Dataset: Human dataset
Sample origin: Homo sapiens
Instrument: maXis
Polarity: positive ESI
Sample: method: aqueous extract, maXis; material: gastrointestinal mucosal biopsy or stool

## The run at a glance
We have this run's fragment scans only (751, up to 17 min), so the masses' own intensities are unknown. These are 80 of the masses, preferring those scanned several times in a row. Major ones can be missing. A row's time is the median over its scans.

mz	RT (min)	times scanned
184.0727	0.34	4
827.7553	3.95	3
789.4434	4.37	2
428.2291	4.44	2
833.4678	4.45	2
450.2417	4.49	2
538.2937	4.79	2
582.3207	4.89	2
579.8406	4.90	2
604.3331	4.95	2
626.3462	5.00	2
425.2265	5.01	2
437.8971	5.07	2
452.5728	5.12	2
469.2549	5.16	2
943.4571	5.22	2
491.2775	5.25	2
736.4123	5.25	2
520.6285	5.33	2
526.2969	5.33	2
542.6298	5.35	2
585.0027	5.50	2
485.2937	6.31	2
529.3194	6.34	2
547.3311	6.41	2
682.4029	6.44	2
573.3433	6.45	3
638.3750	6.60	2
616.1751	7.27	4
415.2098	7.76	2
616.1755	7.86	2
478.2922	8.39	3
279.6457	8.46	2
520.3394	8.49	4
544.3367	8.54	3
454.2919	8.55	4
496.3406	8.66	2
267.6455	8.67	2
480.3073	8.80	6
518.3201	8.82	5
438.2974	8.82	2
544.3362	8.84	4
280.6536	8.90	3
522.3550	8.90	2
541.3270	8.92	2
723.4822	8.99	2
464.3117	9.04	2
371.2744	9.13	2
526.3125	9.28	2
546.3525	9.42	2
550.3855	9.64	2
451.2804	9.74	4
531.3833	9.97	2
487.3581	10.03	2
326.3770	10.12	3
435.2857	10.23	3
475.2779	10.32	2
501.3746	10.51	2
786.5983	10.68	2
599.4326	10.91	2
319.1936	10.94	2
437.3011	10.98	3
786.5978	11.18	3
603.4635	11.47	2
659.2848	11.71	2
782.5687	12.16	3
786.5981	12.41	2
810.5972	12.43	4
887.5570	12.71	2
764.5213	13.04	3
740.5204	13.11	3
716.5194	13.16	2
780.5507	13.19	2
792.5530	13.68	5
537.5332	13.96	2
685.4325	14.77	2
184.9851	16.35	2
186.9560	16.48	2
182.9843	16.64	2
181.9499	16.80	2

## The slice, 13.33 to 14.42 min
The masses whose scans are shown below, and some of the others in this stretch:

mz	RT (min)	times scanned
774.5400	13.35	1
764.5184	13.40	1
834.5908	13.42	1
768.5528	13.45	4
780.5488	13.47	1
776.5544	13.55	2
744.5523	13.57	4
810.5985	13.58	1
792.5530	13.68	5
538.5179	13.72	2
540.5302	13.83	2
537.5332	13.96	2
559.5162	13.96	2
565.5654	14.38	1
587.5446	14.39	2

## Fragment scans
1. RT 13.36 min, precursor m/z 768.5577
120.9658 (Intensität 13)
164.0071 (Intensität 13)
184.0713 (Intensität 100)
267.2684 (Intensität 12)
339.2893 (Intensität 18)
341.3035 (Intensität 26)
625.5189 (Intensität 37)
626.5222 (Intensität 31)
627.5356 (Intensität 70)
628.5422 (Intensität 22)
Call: Tentative composition C43H79NO8P+. Estimated probability 0.59. Class: Glycerophospholipids.
Annotated peaks:
  628.5422: C37H75NO4P+ loss of C6H4O4
  627.5356: C41H71O4+ loss of C2H8NO4P
  626.5222: C37H73NO4P+ loss of C6H6O4
  341.3035: C21H41O3+
  339.2893: C21H39O3+
  267.2684: C18H35O+
  184.0713: C5H15NO4P+

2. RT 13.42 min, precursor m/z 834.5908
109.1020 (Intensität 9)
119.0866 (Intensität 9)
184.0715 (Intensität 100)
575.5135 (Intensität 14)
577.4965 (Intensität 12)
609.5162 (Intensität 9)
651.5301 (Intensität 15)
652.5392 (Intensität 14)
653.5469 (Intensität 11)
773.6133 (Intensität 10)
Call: Likely the lipid PC 40:6 (C48H84NO8P, [M+H]+). A better scan would help confirm this. Estimated probability 0.86.
Annotated peaks:
  184.0715: C5H15NO4P+
  109.1020: C8H13+

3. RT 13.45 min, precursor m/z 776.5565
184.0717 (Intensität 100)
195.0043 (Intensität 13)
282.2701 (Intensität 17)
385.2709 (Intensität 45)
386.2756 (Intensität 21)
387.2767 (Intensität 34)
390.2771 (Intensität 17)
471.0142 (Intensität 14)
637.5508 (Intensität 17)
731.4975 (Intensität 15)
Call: Tentative composition C45H79NO7P+. Estimated probability 0.58.
Annotated peaks:
  731.4975: C43H72O7P+ loss of C2H7N
  195.0043: C5H8O6P+
  184.0717: C5H15NO4P+

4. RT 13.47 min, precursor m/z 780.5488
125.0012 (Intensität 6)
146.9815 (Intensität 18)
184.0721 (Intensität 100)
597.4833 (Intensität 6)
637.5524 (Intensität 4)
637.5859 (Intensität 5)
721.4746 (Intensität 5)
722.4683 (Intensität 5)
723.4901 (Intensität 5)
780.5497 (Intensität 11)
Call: Ion C44H79NO8P+, likely [M+H]+ of C44H78NO8P; structure open. Estimated probability 0.82. Class: Glycerophospholipids.
Annotated peaks:
  780.5497: C44H79NO8P+ (precursor)
  723.4901: C41H72O8P+ loss of C3H7N
  722.4683: C40H69NO8P+ loss of C4H10
  721.4746: C41H70O8P+ loss of C3H9N
  637.5524: C43H73O3+ loss of CH6NO5P
  184.0721: C5H15NO4P+

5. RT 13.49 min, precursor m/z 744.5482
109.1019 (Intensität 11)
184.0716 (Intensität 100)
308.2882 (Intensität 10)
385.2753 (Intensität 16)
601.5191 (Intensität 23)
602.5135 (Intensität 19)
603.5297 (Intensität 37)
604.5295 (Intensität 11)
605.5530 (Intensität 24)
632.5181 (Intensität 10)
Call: Tentative composition C41H79NO8P+. Estimated probability 0.82. Class: Glycerophospholipids.
Annotated peaks:
  605.5530: C39H73O4+ loss of C2H6NO4P
  604.5295: C38H70NO4+ loss of C3H9O4P
  603.5297: C39H71O4+ loss of C2H8NO4P
  602.5135: C38H68NO4+
  601.5191: C39H69O4+
  184.0716: C5H15NO4P+
  109.1019: C8H13+

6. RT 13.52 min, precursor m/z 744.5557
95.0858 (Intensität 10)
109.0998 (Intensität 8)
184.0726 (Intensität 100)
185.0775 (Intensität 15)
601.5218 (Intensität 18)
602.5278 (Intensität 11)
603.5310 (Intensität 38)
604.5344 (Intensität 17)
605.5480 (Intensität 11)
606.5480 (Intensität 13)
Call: Tentative composition C41H79NO8P+. Estimated probability 0.79.
Annotated peaks:
  605.5480: C39H73O4+ loss of C2H6NO4P
  603.5310: C39H71O4+ loss of C2H8NO4P
  602.5278: C35H73NO4P+ loss of C6H6O4
  601.5218: C39H69O4+
  184.0726: C5H15NO4P+
  109.0998: C8H13+
  95.0858: C7H11+

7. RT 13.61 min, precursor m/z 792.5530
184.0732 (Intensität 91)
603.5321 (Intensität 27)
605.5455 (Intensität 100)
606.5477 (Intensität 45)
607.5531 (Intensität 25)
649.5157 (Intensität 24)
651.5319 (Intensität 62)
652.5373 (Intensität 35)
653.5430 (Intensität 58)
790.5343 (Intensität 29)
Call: Tentative composition C45H79NO8P+. Estimated probability 0.75. Class: Glycerophospholipids.
Annotated peaks:
  652.5373: C39H75NO4P+ loss of C6H4O4
  651.5319: C43H71O4+ loss of C2H8NO4P
  603.5321: C39H71O4+ loss of C6H8NO4P
  184.0732: C5H15NO4P+

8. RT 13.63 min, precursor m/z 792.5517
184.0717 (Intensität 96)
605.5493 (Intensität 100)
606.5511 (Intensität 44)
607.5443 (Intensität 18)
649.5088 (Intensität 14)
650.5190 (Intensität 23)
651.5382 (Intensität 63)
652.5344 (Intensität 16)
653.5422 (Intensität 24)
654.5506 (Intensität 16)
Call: Tentative composition C45H79NO8P+. Estimated probability 0.83. Class: Glycerophospholipids.
Annotated peaks:
  651.5382: C43H71O4+ loss of C2H8NO4P
  605.5493: C39H73O4+ loss of C6H6NO4P
  184.0717: C5H15NO4P+

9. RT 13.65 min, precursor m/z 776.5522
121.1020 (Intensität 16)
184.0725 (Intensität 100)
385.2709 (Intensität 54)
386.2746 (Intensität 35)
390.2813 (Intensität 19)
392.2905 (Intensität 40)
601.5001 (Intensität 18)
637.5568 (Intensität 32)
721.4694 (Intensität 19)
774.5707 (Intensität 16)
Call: Tentative composition C45H79NO7P+. A better scan would help confirm this. Estimated probability 0.78.
Annotated peaks:
  637.5568: C43H73O3+ loss of C2H6NO4P
  184.0725: C5H15NO4P+
  121.1020: C9H13+

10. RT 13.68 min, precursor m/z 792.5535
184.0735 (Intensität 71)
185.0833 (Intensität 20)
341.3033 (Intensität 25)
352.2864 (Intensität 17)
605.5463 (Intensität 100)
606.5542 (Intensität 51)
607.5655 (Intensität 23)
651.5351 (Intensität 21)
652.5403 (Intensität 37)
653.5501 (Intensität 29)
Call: Tentative composition C45H79NO8P+. Estimated probability 0.75. Class: Glycerophospholipids.
Annotated peaks:
  653.5501: C43H73O4+ loss of C2H6NO4P
  652.5403: C39H75NO4P+ loss of C6H4O4
  651.5351: C43H71O4+ loss of C2H8NO4P
  607.5655: C39H75O4+ loss of C6H4NO4P
  605.5463: C39H73O4+ loss of C6H6NO4P
  352.2864: C21H38NO3+
  341.3033: C21H41O3+
  184.0735: C5H15NO4P+

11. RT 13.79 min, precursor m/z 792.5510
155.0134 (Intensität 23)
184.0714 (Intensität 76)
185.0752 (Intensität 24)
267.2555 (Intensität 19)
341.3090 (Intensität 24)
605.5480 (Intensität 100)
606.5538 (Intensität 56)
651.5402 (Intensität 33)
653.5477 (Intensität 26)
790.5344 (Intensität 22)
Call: Tentative composition C45H79NO8P+. Estimated probability 0.82. Class: Glycerophospholipids.
Annotated peaks:
  653.5477: C43H73O4+ loss of C2H6NO4P
  605.5480: C39H73O4+ loss of C6H6NO4P
  184.0714: C5H15NO4P+

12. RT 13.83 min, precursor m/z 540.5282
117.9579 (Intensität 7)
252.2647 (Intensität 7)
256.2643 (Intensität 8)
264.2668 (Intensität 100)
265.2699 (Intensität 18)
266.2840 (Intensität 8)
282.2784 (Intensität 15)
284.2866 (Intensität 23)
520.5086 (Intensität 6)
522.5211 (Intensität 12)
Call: Tentatively the lipid Cer 34:1;O2 (C34H67NO3, [M+H]+). What was isolated is the M+2 isotope of that ion. Estimated probability 0.53.

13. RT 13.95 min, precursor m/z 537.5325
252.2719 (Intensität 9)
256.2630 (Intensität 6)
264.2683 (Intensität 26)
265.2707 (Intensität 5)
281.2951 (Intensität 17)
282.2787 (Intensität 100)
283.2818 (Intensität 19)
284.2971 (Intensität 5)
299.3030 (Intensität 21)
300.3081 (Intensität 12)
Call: Ion formula C34H69N2O2+; adduct and structure open. A better scan would help confirm this. Estimated probability 0.93.
Ranked candidates for C34H68N2O2 [M+H]+:
  N-(1-amino-3-hydroxyoctadec-4-en-2-yl)hexadecanamide, CCCCCCCCCCCCCC=CC(O)C(CN)NC(=O)CCCCCCCCCCCCCCC: 0.06
  N-[2-(hexadecanoylamino)ethyl]hexadecanamide, CCCCCCCCCCCCCCCC(=O)NCCNC(=O)CCCCCCCCCCCCCCC: 0.05
  something else: 0.89
Annotated peaks:
  299.3030: C18H39N2O+
  282.2787: C18H36NO+
  281.2951: C18H37N2+
  264.2683: C18H34N+
  256.2630: C16H34NO+

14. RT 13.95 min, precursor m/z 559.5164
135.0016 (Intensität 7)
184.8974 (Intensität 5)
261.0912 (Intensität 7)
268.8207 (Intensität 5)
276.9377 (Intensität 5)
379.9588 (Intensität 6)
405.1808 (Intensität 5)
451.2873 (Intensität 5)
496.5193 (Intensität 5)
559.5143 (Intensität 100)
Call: Ion formula C34H68N2NaO2+; adduct and structure open. This ion alone may not settle the call.

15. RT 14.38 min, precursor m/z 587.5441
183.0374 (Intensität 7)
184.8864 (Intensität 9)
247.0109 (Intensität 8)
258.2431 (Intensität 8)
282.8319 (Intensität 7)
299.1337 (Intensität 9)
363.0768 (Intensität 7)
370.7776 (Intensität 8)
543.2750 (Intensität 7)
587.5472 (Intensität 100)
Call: Tentative composition C36H72N2NaO2+. This ion alone may not settle the call.

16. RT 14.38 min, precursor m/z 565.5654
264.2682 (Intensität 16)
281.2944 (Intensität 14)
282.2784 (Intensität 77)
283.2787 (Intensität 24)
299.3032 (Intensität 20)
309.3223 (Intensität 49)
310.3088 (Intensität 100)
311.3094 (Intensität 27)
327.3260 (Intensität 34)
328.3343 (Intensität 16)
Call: [M+H]+ of C36H72N2O2; a weak lead is N-[2-(hexadecanoylamino)ethyl]octadecanamide, CCCCCCCCCCCCCCCCCC(=O)NCCNC(=O)CCCCCCCCCCCCCCC or something close to it. A better scan would help confirm this. Estimated probability 0.69.
Annotated peaks:
  327.3260: C21H43O2+
  310.3088: C20H40NO+
  299.3032: C18H39N2O+
  282.2784: C18H36NO+
  281.2944: C18H37N2+
  264.2682: C18H34N+

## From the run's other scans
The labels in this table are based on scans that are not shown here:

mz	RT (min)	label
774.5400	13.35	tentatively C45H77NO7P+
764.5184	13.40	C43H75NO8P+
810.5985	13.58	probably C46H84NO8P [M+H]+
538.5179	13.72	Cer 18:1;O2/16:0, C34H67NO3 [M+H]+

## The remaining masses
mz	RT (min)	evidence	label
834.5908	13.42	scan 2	likely PC 40:6, C48H84NO8P [M+H]+
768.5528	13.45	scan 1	tentatively C43H79NO8P+
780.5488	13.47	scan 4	probably C44H78NO8P [M+H]+
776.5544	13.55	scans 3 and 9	tentatively C45H79NO7P+
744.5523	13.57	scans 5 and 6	tentatively C41H79NO8P+
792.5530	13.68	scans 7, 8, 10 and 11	tentatively C45H79NO8P+
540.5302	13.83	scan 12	perhaps an isotope peak of C34H68NO3+
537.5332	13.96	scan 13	probably C34H69N2O2+
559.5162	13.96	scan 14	probably C34H68N2NaO2+
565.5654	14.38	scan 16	tentatively N-[2-(hexadecanoylamino)ethyl]octadecanamide or an isomer, C36H72N2O2 [M+H]+, usually a lab contaminant
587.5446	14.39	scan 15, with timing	probably [M+Na]+ of the molecule that gives 565.5654 (tentatively N-[2-(hexadecanoylamino)ethyl]octadecanamide or an isomer), usually a lab contaminant

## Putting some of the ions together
- At 14.38 min, 2 masses probably come from one molecule, tentatively N-[2-(hexadecanoylamino)ethyl]octadecanamide or an isomer (C36H72N2O2), usually a lab contaminant: 565.5654 [M+H]+ and 587.5446 [M+Na]+.